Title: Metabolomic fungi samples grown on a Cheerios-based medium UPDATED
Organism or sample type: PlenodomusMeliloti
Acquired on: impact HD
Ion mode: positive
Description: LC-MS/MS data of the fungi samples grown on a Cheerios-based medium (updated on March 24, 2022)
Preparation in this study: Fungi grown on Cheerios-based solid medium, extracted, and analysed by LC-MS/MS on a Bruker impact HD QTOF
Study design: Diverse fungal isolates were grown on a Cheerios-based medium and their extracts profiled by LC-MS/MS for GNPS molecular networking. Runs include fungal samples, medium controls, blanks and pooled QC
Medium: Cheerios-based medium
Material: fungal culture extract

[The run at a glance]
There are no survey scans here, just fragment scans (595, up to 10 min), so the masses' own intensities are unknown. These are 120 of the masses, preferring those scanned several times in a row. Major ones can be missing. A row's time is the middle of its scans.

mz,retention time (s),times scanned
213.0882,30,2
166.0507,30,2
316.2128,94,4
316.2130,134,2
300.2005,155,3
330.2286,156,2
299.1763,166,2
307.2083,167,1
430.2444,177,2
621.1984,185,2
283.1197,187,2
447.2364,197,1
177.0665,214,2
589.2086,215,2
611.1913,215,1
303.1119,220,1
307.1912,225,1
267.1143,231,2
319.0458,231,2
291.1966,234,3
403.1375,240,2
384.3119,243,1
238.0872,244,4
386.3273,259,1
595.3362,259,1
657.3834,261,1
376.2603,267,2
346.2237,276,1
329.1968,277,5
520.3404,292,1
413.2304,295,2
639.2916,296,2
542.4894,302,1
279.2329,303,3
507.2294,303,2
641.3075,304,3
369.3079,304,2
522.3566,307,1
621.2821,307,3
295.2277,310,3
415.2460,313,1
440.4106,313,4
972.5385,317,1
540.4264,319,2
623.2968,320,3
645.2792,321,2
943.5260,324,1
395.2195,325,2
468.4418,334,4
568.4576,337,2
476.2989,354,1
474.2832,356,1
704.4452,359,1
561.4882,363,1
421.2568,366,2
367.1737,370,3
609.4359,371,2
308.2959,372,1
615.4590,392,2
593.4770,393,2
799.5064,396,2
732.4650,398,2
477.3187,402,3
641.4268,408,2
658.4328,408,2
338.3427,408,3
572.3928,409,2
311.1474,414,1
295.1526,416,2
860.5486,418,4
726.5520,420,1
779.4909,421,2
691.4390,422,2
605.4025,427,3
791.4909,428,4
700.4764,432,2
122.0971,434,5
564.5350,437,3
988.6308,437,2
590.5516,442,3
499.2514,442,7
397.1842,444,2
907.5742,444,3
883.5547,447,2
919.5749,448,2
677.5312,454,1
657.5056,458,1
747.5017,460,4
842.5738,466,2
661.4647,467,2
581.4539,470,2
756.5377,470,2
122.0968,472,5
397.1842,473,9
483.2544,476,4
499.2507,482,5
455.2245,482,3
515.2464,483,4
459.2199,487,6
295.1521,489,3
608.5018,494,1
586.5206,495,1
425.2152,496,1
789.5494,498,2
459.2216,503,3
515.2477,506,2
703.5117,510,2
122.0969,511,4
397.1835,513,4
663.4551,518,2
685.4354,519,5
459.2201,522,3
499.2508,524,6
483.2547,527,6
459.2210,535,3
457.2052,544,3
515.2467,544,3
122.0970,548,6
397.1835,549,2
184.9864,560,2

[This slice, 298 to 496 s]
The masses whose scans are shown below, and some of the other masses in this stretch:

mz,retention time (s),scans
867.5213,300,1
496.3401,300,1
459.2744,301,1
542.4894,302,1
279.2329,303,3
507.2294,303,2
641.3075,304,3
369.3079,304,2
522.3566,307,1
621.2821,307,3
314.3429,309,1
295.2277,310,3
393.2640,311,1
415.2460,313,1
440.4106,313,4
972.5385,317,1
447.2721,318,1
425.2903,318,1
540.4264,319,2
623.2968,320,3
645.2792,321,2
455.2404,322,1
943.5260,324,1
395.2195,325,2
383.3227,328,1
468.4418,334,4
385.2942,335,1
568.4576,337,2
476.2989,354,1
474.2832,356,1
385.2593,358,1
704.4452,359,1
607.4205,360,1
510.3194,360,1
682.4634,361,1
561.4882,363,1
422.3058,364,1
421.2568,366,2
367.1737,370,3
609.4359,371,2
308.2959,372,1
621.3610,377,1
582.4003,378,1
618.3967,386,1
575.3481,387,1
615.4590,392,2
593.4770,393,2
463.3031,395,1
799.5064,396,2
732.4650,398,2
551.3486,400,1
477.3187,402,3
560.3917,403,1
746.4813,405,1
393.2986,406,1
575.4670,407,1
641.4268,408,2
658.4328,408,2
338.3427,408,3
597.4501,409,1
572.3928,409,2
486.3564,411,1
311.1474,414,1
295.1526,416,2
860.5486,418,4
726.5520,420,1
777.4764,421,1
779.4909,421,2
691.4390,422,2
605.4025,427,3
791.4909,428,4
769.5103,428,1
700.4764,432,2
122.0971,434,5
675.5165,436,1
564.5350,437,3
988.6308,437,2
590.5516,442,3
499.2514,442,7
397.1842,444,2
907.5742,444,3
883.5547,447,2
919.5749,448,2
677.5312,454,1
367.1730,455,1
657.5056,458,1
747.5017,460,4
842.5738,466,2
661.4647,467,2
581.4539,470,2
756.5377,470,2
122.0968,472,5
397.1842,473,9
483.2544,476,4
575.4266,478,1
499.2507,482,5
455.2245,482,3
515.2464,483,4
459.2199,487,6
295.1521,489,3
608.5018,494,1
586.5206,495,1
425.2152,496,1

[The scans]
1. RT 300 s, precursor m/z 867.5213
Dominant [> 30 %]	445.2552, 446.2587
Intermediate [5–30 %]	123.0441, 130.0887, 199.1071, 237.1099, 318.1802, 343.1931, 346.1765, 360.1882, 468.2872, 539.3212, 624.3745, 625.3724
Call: Ion formula probably C48H76NaO12+.
Assigned peaks:
m/z 346.1765 C18H27NaO5+•
m/z 343.1931 C21H27O4+
m/z 237.1099 C11H18NaO4+

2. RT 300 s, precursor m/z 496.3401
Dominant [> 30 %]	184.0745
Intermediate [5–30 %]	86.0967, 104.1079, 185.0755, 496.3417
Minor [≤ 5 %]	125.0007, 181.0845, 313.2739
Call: lysophosphatidylcholine; LPC 16:0; C24H50NO7P; [M+H]+.
Assigned peaks:
m/z 496.3417 precursor
m/z 313.2739 C19H37O3+ (C5H14NO4P lost)
m/z 184.0745 C5H15NO4P+
m/z 125.0007 C2H6O4P+
m/z 104.1079 C5H14NO+
m/z 86.0967 C5H12N+

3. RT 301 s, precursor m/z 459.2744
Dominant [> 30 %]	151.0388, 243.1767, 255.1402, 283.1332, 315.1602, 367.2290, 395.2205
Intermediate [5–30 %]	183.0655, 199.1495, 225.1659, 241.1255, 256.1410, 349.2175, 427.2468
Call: Neutral losses: CH4O to 427.2468.

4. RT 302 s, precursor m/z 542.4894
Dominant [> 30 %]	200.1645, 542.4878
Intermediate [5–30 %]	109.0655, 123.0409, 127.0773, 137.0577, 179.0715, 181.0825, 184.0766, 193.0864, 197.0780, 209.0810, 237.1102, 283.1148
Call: Not annotated.

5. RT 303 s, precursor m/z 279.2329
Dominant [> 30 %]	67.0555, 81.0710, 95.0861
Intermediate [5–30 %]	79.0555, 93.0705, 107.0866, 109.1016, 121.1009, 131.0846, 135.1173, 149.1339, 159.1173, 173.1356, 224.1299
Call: Ion formula C18H31O2+; adduct and structure open. Likely class: Fatty Acyls.
Assigned peaks:
m/z 149.1339 C11H17+ (C7H14O2 lost)
m/z 135.1173 C10H15+ (C8H16O2 lost)
m/z 121.1009 C9H13+ (C9H18O2 lost)
m/z 109.1016 C8H13+ (C10H18O2 lost)
m/z 107.0866 C8H11+ (C10H20O2 lost)
m/z 95.0861 C7H11+ (C11H20O2 lost)
m/z 93.0705 C7H9+ (C11H22O2 lost)
m/z 81.0710 C6H9+ (C12H22O2 lost)
m/z 79.0555 C6H7+
m/z 67.0555 C5H7+

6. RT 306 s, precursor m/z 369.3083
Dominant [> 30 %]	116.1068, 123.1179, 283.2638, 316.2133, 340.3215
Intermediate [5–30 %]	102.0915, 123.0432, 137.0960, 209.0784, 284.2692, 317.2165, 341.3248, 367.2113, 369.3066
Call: Low-mass fragments fit 123.1179 C9H15+.

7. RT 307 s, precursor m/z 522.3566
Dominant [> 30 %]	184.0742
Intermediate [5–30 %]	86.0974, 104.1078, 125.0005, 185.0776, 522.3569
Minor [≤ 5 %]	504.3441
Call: lysophosphatidylcholine; LPC 18:1; C26H52NO7P; [M+H]+.
Assigned peaks:
m/z 522.3569 precursor
m/z 504.3441 C26H51NO6P+ (H2O lost)
m/z 184.0742 C5H15NO4P+
m/z 125.0005 C2H6O4P+
m/z 104.1078 C5H14NO+
m/z 86.0974 C5H12N+

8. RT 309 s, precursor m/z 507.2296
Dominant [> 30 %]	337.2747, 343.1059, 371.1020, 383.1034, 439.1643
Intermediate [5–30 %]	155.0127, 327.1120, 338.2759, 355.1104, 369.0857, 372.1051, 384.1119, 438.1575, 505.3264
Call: Ion formula probably C32H31N2O4+. This scan alone may not settle the call.
Structure candidates for C32H30N2O4 [M+H]+, most likely first:
Asterriquinone, C=CC(C)(C)n1cc(C2=C(O)C(=O)C(c3cn(C(C)(C)C=C)c4ccccc34)=C(O)C2=O)c2ccccc21 (0.07)
Demethylasterriquinone B1, C=CC(C)(C)c1[nH]c2ccccc2c1C1=C(O)C(=O)C(c2c[nH]c3c(CC=C(C)C)cccc23)=C(O)C1=O (0.05)
other (0.88)
Assigned peaks:
m/z 439.1643 C27H23N2O4+ (C5H8 lost)
m/z 438.1575 C27H22N2O4+•
m/z 384.1119 C23H16N2O4+•
m/z 383.1034 C23H15N2O4+ (C9H16 lost)
m/z 371.1020 C22H15N2O4+ (C10H16 lost)
m/z 355.1104 C22H15N2O3+ (C10H16O lost)
m/z 327.1120 C21H15N2O2+ (C11H16O2 lost)

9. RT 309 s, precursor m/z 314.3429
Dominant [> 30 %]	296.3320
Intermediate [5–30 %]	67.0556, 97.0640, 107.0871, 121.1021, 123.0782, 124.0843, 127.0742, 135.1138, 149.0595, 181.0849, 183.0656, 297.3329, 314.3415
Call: C20H44NO+; most likely C20H43NO as [M+H]+. No structure assigned.
Structure candidates for C20H43NO [M+H]+, most likely first:
Paecilaminol, CCC(C)CC(C)CCCCCCCCCCC(O)C(C)N (0.39)
3-amino-2-methylnonadecan-4-ol, CCCCCCCCCCCCCCCC(O)C(N)C(C)C (0.11)
other (0.50)
Assigned peaks:
m/z 314.3415 precursor
m/z 296.3320 C20H42N+ (H2O lost)
m/z 67.0556 C5H7+

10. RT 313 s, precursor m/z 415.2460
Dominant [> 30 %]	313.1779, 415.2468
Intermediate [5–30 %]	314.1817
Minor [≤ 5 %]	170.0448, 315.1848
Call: C23H36NaO5+; most likely C23H36O5 as [M+Na]+. No structure assigned. Another ion of the same compound would help confirm this.
Assigned peaks:
m/z 415.2468 precursor
m/z 313.1779 C18H26NaO3+ (C5H10O2 lost)

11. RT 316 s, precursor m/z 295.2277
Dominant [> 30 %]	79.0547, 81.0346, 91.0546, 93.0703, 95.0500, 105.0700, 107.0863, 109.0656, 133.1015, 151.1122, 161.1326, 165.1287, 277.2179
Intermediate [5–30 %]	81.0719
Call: A weak lead: FA 18:3;O, C18H30O3, [M+H]+.
Assigned peaks:
m/z 277.2179 C18H29O2+ (H2O lost)
m/z 165.1287 C11H17O+ (C7H14O2 lost)
m/z 161.1326 C12H17+ (C6H14O3 lost)
m/z 151.1122 C10H15O+ (C8H16O2 lost)
m/z 133.1015 C10H13+ (C8H18O3 lost)
m/z 109.0656 C7H9O+ (C11H22O2 lost)
m/z 107.0863 C8H11+ (C10H20O3 lost)
m/z 105.0700 C8H9+ (C10H22O3 lost)
m/z 95.0500 C6H7O+
m/z 93.0703 C7H9+
m/z 91.0546 C7H7+
m/z 81.0346 C5H5O+
m/z 79.0547 C6H7+

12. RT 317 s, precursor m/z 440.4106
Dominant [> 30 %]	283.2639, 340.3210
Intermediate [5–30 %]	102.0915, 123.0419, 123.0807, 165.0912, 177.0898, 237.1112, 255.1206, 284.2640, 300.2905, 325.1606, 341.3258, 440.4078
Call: Ion formula probably C27H54NO3+.
Assigned peaks:
m/z 440.4078 precursor
m/z 340.3210 C21H42NO2+ (C6H12O lost)
m/z 300.2905 C18H38NO2+ (C9H16O lost)
m/z 283.2639 C18H35O2+ (C9H19NO lost)
m/z 165.0912 C10H13O2+
m/z 123.0807 C8H11O+
m/z 102.0915 C5H12NO+

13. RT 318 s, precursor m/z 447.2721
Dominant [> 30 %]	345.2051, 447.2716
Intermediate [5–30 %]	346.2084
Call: Ion formula probably C24H40NaO6+.
Structure candidates for C24H40O6 [M+Na]+, most likely first:
CCC(C)C(=O)OC1CC(C)CC2C=CC(C)C(CCC(O)CC(O)CC(=O)O)C21 (0.16)
CCC(C)C(=O)OC1CCCC2C=CC(C)C(CCC(O)CC(O)CC(=O)OC)C21 (0.08)
CCC(C)C(=O)OC1CC(C)CC2C=CCC(CCC(O)CC(O)CC(=O)OC)C21 (0.04)
other (0.72)

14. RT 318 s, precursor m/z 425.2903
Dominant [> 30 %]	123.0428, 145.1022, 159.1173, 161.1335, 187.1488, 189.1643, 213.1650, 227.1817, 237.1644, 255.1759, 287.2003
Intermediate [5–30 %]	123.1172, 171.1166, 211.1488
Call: Low-mass fragments fit 161.1335 C12H17+, 159.1173 C12H15+, 145.1022 C11H13+, 123.1172 C9H15+.

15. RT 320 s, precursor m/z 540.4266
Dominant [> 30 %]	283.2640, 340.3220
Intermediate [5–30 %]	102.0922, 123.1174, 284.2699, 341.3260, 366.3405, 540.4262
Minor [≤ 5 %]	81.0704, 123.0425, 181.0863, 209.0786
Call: C31H58NO6+; most likely C31H57NO6 as [M+H]+. No structure assigned. Likely class: Fatty Acyls.
Structure candidates for C31H57NO6 [M+H]+, most likely first:
CCCCCCCCCCCCCCCC(=O)OCCN1C(C)(C)CC(OC(=O)CCC(=O)O)CC1(C)C (in silico) (0.23)
other (0.77)
Assigned peaks:
m/z 540.4262 precursor
m/z 366.3405 C23H44NO2+ (C8H14O4 lost)
m/z 340.3220 C21H42NO2+
m/z 283.2640 C18H35O2+
m/z 123.1174 C9H15+
m/z 102.0922 C5H12NO+

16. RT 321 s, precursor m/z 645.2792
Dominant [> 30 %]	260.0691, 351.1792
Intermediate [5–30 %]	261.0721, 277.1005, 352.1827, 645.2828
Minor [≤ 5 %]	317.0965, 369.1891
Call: Formula candidates: C34H42N2NaO9+, score 0.09.

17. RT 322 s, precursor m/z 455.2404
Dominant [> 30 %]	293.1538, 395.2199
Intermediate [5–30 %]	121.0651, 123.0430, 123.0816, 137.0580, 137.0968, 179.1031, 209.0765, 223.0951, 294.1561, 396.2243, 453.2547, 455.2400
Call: Ion formula probably C25H36NaO6+.
Assigned peaks:
m/z 455.2400 precursor
m/z 395.2199 C23H32NaO4+ (C2H4O2 lost)
m/z 293.1538 C18H22NaO2+ (C7H14O4 lost)
m/z 223.0951 C10H16NaO4+
m/z 137.0968 C9H13O+
m/z 123.0816 C8H11O+
m/z 121.0651 C8H9O+

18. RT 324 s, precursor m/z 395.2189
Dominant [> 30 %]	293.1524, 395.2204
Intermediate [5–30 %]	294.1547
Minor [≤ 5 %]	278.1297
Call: Ion formula probably C23H32NaO4+. This scan alone may not settle the call.
Assigned peaks:
m/z 395.2204 precursor
m/z 293.1524 C18H22NaO2+ (C5H10O2 lost)

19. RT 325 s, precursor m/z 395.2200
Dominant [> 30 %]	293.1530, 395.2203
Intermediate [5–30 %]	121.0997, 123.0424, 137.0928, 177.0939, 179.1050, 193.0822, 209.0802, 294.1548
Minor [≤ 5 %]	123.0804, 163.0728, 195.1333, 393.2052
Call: Ion formula probably C23H32NaO4+.
Structure candidates for C23H32O4 [M+Na]+, most likely first:
CCC(C)C(=O)OC1CCC=C2C=CC(C)C(CCC3CC=CC(=O)O3)C21 (0.07)
CCCCC(=O)OC1CCC2C3CC(O)c4cc(O)ccc4C3CCC12C (0.03)
other (0.90)
Assigned peaks:
m/z 395.2203 precursor
m/z 179.1050 C9H16NaO2+
m/z 163.0728 C8H12NaO2+
m/z 123.0804 C8H11O+

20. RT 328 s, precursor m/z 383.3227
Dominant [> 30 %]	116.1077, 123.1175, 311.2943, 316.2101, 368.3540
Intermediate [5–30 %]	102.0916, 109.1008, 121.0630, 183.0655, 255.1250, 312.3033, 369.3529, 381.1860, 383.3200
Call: Low-mass fragments fit 123.1175 C9H15+.

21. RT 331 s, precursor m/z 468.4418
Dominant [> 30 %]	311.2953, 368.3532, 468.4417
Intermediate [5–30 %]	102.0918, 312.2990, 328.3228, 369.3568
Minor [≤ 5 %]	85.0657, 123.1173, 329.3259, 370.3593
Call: [M+H]+ of C29H57NO3; a weak lead is CCCCCCCCCCCCCCCCCC(=O)OCCN1C(C)(C)CC(O)CC1(C)C or something close to it.
Assigned peaks:
m/z 468.4417 precursor
m/z 368.3532 C23H46NO2+ (C6H12O lost)
m/z 328.3228 C20H42NO2+ (C9H16O lost)
m/z 311.2953 C20H39O2+ (C9H19NO lost)
m/z 102.0918 C5H12NO+

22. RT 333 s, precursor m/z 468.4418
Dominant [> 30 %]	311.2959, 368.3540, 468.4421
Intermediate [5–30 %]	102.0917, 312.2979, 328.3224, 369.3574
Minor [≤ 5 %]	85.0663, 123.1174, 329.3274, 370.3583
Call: [M+H]+ of C29H57NO3; a weak lead is CCCCCCCCCCCCCCCCCC(=O)OCCN1C(C)(C)CC(O)CC1(C)C or something close to it.
Assigned peaks:
m/z 468.4421 precursor
m/z 368.3540 C23H46NO2+ (C6H12O lost)
m/z 328.3224 C20H42NO2+ (C9H16O lost)
m/z 311.2959 C20H39O2+ (C9H19NO lost)
m/z 123.1174 C9H15+
m/z 102.0917 C5H12NO+

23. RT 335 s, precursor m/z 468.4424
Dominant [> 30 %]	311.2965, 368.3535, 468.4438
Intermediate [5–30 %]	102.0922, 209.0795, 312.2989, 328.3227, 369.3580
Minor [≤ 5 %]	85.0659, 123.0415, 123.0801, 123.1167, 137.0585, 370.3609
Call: [M+H]+ of C29H57NO3; a weak lead is CCCCCCCCCCCCCCCCCC(=O)OCCN1C(C)(C)CC(O)CC1(C)C or something close to it. Likely class: Fatty Acyls.
Assigned peaks:
m/z 468.4438 precursor
m/z 368.3535 C23H46NO2+ (C6H12O lost)
m/z 328.3227 C20H42NO2+ (C9H16O lost)
m/z 311.2965 C20H39O2+ (C9H19NO lost)
m/z 123.0801 C8H11O+
m/z 102.0922 C5H12NO+
m/z 85.0659 C5H9O+

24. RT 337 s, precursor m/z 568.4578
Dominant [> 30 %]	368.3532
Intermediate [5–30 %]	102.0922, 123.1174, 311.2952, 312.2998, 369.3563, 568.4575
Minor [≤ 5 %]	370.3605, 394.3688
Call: C33H62NO6+; most likely C33H61NO6 as [M+H]+. No structure assigned.
Structure candidates for C33H61NO6 [M+H]+, most likely first:
CCCCCCCCCCCCCCCCCC(=O)OCCN1C(C)(C)CC(OC(=O)CCC(=O)O)CC1(C)C (in silico) (0.21)
other (0.79)
Assigned peaks:
m/z 568.4575 precursor
m/z 394.3688 C25H48NO2+ (C8H14O4 lost)
m/z 368.3532 C23H46NO2+
m/z 311.2952 C20H39O2+
m/z 123.1174 C9H15+
m/z 102.0922 C5H12NO+

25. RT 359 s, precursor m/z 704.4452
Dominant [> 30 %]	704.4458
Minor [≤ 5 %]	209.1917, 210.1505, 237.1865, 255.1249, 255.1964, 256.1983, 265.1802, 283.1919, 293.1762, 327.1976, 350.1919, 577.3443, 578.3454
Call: Ion formula probably C36H63N3NaO9+. This scan alone may not settle the call.
Structure candidates for C36H63N3O9 [M+Na]+, most likely first:
Enniatin A, CCC(C)C1C(=O)OC(C(C)C)C(=O)N(C)C(C(C)CC)C(=O)OC(C(C)C)C(=O)N(C)C(C(C)CC)C(=O)OC(C(C)C)C(=O)N1C (0.14)
CCC(C)C1OC(=O)C(C(C)C)N(C)C(=O)C(C(C)CC)OC(=O)C(C(C)C)N(C)C(=O)C(C(C)CC)OC(=O)C(C(C)C)N(C)C1=O (0.07)
Enniatin C, CC(C)CC1C(=O)OC(C(C)C)C(=O)N(C)C(CC(C)C)C(=O)OC(C(C)C)C(=O)N(C)C(CC(C)C)C(=O)OC(C(C)C)C(=O)N1C (0.04)
other (0.75)
Assigned peaks:
m/z 704.4458 precursor
m/z 327.1976 C21H27O3+
m/z 293.1762 C17H25O4+
m/z 283.1919 C16H27O4+
m/z 255.1964 C15H27O3+
m/z 255.1249 C13H19O5+
m/z 237.1865 C15H25O2+
m/z 210.1505 C12H20NO2+
m/z 209.1917 C14H25O+

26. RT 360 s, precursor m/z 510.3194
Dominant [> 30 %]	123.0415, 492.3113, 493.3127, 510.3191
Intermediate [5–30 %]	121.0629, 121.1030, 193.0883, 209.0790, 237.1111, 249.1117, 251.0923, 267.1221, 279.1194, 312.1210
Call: Neutral losses: H2O to 492.3113.

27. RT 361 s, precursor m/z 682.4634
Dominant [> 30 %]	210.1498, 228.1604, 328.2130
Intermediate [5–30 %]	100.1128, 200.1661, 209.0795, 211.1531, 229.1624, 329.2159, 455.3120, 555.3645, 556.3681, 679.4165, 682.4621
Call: Level 3: C36H63N3O9 | [M+H]+ | Enniatin A or isomer | C1(C(C)C)OC(=O)C(C(C)CC)N(C)C(=O)C(C(C)C)OC(=O)C(C(C)CC)N(C)C(=O)C(C(C)C)OC(=O)C(C(C)CC)N(C)C1=O. (Organic acids and derivatives > Peptidomimetics).
Assigned peaks:
m/z 682.4621 precursor
m/z 555.3645 C29H51N2O8+ (C7H13NO lost)
m/z 455.3120 C24H43N2O6+
m/z 328.2130 C17H30NO5+
m/z 228.1604 C12H22NO3+
m/z 210.1498 C12H20NO2+
m/z 200.1661 C11H22NO2+
m/z 100.1128 C6H14N+

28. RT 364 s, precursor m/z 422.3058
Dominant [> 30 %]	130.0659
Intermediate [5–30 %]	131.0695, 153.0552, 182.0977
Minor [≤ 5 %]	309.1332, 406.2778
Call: C28H40NO2+; most likely C28H39NO2 as [M+H]+. No structure assigned.
Structure candidates for C28H39NO2 [M+H]+, most likely first:
C=C1CCC2C3(C)CCC(C(C)(C)O)OC3CCC2(C)C1Cc1c[nH]c2ccccc12 (0.08)
Paspaline, CC(C)(O)C1CCC2(C)C(CCC3(C)C2CCC2Cc4c([nH]c5ccccc45)C23C)O1 (0.05)
other (0.87)
Assigned peaks:
m/z 182.0977 C13H12N+
m/z 130.0659 C9H8N+

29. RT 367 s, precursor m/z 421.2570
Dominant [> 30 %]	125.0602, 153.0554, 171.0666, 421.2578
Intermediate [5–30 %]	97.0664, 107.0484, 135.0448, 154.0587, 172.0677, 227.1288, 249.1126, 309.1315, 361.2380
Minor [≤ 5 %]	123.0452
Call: Ion formula probably C22H38NaO6+.
Assigned peaks:
m/z 421.2578 precursor
m/z 309.1315 C14H22NaO6+ (C8H16 lost)
m/z 249.1126 C12H18NaO4+ (C10H20O2 lost)
m/z 227.1288 C12H19O4+ (C10H19NaO2 lost)
m/z 171.0666 C8H11O4+
m/z 153.0554 C8H9O3+
m/z 135.0448 C8H7O2+
m/z 125.0602 C7H9O2+
m/z 107.0484 C5H8NaO+
m/z 97.0664 C6H9O+

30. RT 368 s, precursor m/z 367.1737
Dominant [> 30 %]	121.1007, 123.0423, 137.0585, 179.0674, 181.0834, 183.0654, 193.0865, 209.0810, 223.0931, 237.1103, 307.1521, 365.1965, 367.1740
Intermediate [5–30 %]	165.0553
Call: Ion formula probably C17H28NaO7+. This spectrum alone may not be enough to confirm it.
Assigned peaks:
m/z 367.1740 precursor
m/z 307.1521 C15H24NaO5+ (C2H4O2 lost)
m/z 237.1103 C11H18NaO4+ (C6H10O3 lost)
m/z 193.0865 C11H13O3+
m/z 183.0654 C9H11O4+ (C8H17NaO3 lost)
m/z 181.0834 C8H14NaO3+ (C9H14O4 lost)
m/z 165.0553 C9H9O3+
m/z 121.1007 C9H13+

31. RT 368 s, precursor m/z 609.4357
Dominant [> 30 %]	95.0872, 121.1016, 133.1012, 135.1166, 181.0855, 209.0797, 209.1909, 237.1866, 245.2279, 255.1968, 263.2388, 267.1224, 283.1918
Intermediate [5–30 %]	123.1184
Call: Low-mass fragments fit 133.1012 C10H13+, 123.1184 C9H15+, 121.1016 C9H13+. Formula candidates: C33H62NaO8+, score 0.18.

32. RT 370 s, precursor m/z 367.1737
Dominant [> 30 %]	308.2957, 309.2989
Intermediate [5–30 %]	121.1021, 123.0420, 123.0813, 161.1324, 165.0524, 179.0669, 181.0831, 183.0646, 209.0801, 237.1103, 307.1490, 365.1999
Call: Ion formula probably C17H28NaO7+. This spectrum alone may not be enough to confirm it.

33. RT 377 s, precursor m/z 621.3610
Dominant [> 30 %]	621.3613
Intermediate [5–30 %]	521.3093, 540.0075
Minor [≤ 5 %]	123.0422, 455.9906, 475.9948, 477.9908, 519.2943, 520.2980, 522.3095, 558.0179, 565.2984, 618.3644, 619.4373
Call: Neutral losses: C4H8 to 565.2984.

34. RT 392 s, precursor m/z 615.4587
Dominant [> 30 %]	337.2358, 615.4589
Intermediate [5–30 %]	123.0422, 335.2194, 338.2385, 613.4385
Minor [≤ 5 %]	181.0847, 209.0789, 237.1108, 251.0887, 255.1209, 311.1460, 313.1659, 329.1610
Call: Ion formula probably C36H64NaO6+. Another ion of the same compound would help confirm this.
Assigned peaks:
m/z 615.4589 precursor
m/z 337.2358 C18H34NaO4+
m/z 335.2194 C18H32NaO4+
m/z 255.1209 C11H20NaO5+
m/z 251.0887 C11H16NaO5+
m/z 237.1108 C11H18NaO4+
m/z 181.0847 C8H14NaO3+

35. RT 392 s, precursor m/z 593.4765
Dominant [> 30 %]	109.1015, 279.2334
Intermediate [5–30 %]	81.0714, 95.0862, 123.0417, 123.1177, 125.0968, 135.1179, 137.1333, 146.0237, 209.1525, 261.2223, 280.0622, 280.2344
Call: Ion formula probably C36H65O6+.
Assigned peaks:
m/z 279.2334 C18H31O2+
m/z 261.2223 C18H29O+
m/z 137.1333 C10H17+
m/z 135.1179 C10H15+
m/z 125.0968 C8H13O+
m/z 123.1177 C9H15+
m/z 109.1015 C8H13+
m/z 95.0862 C7H11+
m/z 81.0714 C6H9+

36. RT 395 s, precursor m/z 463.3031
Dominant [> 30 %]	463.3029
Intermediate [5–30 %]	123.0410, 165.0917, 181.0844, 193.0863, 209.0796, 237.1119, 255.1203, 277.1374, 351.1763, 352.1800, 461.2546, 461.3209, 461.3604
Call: Unknown.

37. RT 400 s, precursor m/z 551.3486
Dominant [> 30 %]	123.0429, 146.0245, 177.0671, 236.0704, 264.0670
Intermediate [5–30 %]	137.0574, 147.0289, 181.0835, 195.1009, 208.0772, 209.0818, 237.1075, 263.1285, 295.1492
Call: Unknown.

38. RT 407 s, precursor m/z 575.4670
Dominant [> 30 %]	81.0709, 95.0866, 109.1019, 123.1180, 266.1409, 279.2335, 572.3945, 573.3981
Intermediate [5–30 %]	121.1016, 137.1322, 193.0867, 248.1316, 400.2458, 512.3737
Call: Ion formula probably C36H63O5+. This scan alone may not settle the call.
Assigned peaks:
m/z 279.2335 C18H31O2+
m/z 193.0867 C11H13O3+
m/z 137.1322 C10H17+
m/z 123.1180 C9H15+
m/z 121.1016 C9H13+
m/z 109.1019 C8H13+
m/z 95.0866 C7H11+
m/z 81.0709 C6H9+

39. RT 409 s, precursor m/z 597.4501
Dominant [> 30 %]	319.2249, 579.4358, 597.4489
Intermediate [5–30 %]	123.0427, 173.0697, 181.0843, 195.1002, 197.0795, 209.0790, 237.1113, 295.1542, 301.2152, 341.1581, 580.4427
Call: Ion formula probably C36H62NaO5+. Another ion of the same compound would help confirm this.
Assigned peaks:
m/z 597.4489 precursor
m/z 319.2249 C18H32NaO3+
m/z 301.2152 C18H30NaO2+
m/z 237.1113 C11H18NaO4+
m/z 197.0795 C8H14NaO4+
m/z 195.1002 C9H16NaO3+
m/z 181.0843 C8H14NaO3+

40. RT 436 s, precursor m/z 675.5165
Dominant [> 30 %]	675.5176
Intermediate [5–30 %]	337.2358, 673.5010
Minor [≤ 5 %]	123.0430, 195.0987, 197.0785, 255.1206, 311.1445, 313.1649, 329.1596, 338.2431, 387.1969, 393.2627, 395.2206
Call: Ion formula probably C39H72NaO7+. This scan alone may not settle the call.
Assigned peaks:
m/z 675.5176 precursor
m/z 337.2358 C18H34NaO4+
m/z 255.1206 C11H20NaO5+
m/z 197.0785 C8H14NaO4+
m/z 195.0987 C9H16NaO3+

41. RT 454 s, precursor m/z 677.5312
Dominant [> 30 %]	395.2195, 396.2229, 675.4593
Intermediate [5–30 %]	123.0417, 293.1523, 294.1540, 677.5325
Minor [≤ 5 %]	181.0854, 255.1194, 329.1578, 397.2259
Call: Ion formula C39H74NaO7+; adduct and structure open. This scan alone may not settle the call. Some main peaks are unassigned, so the spectrum may be mixed.

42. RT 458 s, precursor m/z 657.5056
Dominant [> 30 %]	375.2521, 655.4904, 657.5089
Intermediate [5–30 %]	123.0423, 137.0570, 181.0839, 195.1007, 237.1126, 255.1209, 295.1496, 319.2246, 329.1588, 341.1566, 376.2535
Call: Ion formula C39H70NaO6+; adduct and structure open. Likely class: Glycerolipids.
Assigned peaks:
m/z 657.5089 precursor
m/z 319.2246 C18H32NaO3+
m/z 255.1209 C11H20NaO5+
m/z 237.1126 C13H17O4+
m/z 195.1007 C9H16NaO3+
m/z 181.0839 C8H14NaO3+

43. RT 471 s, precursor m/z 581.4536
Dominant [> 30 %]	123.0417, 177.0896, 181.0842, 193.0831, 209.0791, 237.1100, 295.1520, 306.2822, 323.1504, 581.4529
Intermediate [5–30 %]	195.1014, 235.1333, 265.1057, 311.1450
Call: Ion formula probably C36H62NaO4+. This scan alone may not settle the call.

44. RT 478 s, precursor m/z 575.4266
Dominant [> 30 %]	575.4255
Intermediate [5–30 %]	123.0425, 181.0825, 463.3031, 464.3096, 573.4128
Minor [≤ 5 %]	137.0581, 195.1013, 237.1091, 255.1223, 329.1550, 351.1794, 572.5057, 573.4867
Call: Not annotated.

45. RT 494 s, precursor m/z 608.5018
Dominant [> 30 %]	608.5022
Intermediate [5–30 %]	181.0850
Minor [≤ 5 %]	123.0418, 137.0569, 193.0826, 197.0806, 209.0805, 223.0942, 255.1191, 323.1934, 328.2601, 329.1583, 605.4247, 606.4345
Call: Ion formula probably C38H67NNaO3+. Another ion of the same compound would help confirm this.

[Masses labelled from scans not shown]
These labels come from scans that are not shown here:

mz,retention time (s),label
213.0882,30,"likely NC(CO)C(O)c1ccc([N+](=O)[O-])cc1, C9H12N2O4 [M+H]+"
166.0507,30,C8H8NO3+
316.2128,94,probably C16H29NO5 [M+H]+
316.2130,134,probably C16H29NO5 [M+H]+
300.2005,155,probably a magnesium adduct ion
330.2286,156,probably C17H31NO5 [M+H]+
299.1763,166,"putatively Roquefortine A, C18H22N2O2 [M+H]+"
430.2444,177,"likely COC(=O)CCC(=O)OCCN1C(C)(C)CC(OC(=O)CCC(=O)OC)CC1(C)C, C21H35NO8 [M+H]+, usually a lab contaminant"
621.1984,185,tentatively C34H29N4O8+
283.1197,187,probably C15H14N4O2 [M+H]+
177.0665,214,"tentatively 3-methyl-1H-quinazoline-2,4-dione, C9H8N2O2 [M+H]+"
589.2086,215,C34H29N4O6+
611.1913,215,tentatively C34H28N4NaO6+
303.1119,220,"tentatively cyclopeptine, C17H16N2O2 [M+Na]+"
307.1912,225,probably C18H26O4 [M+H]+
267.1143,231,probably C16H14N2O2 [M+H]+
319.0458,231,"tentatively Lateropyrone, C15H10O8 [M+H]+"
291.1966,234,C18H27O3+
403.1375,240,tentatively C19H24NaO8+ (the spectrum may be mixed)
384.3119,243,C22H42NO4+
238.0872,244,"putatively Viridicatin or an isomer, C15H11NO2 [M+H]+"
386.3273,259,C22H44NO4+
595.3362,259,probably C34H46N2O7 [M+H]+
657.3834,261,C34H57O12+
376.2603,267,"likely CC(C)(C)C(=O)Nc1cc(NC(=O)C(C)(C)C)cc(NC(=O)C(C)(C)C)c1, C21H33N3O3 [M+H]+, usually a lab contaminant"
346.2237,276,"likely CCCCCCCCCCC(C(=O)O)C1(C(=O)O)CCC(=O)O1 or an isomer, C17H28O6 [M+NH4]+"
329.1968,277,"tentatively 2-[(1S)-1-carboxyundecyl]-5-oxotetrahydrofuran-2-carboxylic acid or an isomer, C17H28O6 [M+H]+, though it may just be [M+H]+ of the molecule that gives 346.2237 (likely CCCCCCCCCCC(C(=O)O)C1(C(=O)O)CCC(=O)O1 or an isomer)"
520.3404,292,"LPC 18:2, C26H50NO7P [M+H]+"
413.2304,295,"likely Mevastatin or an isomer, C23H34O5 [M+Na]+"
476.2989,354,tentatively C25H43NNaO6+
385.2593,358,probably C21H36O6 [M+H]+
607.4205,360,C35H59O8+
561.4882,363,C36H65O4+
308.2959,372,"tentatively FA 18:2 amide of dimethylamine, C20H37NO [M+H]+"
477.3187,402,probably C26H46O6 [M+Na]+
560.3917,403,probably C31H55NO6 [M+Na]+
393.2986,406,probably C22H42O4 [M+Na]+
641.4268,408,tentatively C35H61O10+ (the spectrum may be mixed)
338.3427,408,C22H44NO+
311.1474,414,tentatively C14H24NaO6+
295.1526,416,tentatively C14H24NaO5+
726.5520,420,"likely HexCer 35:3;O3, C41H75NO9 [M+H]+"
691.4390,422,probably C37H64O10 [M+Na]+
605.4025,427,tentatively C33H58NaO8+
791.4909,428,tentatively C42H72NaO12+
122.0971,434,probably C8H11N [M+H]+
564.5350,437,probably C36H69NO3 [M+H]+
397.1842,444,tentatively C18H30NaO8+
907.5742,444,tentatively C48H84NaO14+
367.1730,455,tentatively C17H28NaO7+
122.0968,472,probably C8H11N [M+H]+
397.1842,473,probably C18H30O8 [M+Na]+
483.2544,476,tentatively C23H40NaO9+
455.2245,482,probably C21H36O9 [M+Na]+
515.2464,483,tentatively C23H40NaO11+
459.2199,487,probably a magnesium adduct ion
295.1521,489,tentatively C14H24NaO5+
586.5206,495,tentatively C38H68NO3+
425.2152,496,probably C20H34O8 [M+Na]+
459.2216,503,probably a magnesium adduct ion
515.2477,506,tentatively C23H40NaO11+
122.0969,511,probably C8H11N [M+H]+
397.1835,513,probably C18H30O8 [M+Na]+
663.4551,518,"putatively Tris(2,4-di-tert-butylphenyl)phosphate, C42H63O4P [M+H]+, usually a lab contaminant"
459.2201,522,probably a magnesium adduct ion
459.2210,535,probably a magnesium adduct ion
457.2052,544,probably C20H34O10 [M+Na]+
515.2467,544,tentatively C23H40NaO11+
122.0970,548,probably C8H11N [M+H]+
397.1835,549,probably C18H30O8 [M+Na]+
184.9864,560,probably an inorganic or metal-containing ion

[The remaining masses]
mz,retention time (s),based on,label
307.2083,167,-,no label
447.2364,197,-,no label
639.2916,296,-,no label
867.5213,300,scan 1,tentatively C48H76NaO12+
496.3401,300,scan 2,"LPC 16:0, C24H50NO7P [M+H]+"
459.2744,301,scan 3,no label
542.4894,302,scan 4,no label
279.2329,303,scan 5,C18H31O2+
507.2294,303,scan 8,tentatively C32H31N2O4+
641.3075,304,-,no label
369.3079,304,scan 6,no label
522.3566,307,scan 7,"LPC 18:1, C26H52NO7P [M+H]+"
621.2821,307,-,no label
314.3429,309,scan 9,probably C20H43NO [M+H]+
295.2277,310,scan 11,"tentatively FA 18:3;O, C18H30O3 [M+H]+"
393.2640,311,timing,probably [M+H]+ of the molecule that gives 415.2460 (C23H36O5)
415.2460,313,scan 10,probably C23H36O5 [M+Na]+
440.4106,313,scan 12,tentatively C27H54NO3+
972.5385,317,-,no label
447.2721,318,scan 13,tentatively C24H40NaO6+
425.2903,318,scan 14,no label
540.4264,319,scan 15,probably C31H57NO6 [M+H]+
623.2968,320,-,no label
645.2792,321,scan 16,no label
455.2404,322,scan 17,tentatively C25H36NaO6+
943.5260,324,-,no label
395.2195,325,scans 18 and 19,tentatively C23H32NaO4+
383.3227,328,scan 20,no label
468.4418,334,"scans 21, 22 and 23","tentatively CCCCCCCCCCCCCCCCCC(=O)OCCN1C(C)(C)CC(O)CC1(C)C or an isomer, C29H57NO3 [M+H]+, usually a lab contaminant"
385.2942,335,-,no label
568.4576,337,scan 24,probably C33H61NO6 [M+H]+
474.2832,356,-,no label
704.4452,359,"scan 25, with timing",probably [M+Na]+ of the molecule that gives 682.4634 (tentatively Enniatin A or an isomer)
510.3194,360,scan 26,no label
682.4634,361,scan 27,"tentatively Enniatin A or an isomer, C36H63N3O9 [M+H]+"
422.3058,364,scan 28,probably C28H39NO2 [M+H]+
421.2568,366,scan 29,tentatively C22H38NaO6+
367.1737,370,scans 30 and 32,tentatively C17H28NaO7+
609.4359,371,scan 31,no label
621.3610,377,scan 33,no label
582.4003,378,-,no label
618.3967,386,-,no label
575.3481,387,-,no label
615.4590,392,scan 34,tentatively C36H64NaO6+
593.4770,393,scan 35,tentatively C36H65O6+
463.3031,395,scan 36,no label
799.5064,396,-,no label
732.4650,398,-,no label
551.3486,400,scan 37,no label
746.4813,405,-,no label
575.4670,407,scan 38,tentatively C36H63O5+
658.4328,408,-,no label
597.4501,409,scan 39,tentatively C36H62NaO5+
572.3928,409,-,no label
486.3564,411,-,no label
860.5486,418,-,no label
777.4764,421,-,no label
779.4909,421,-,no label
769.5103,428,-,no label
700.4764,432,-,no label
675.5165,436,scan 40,tentatively C39H72NaO7+
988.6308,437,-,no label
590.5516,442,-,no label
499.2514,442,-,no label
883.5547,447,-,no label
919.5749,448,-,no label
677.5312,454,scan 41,probably C39H74NaO7+ (the spectrum may be mixed)
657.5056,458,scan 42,C39H70NaO6+
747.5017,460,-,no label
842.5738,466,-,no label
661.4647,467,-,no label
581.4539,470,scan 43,tentatively C36H62NaO4+
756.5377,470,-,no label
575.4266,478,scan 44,no label
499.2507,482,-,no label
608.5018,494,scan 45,tentatively C38H67NNaO3+
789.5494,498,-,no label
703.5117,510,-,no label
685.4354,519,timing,"probably [M+Na]+ of the molecule that gives 663.4551 (putatively Tris(2,4-di-tert-butylphenyl)phosphate), usually a lab contaminant"
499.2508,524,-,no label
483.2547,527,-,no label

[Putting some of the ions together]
- At 313 s, 2 masses probably come from one molecule, C23H36O5: 415.2460 [M+Na]+ and 393.2640 [M+H]+.
- At 361 s, 2 masses probably come from one molecule, tentatively Enniatin A or an isomer (C36H63N3O9): 682.4634 [M+H]+ and 704.4452 [M+Na]+.
- At 518 s, 2 masses probably come from one molecule, putatively Tris(2,4-di-tert-butylphenyl)phosphate (C42H63O4P), usually a lab contaminant: 663.4551 [M+H]+ and 685.4354 [M+Na]+.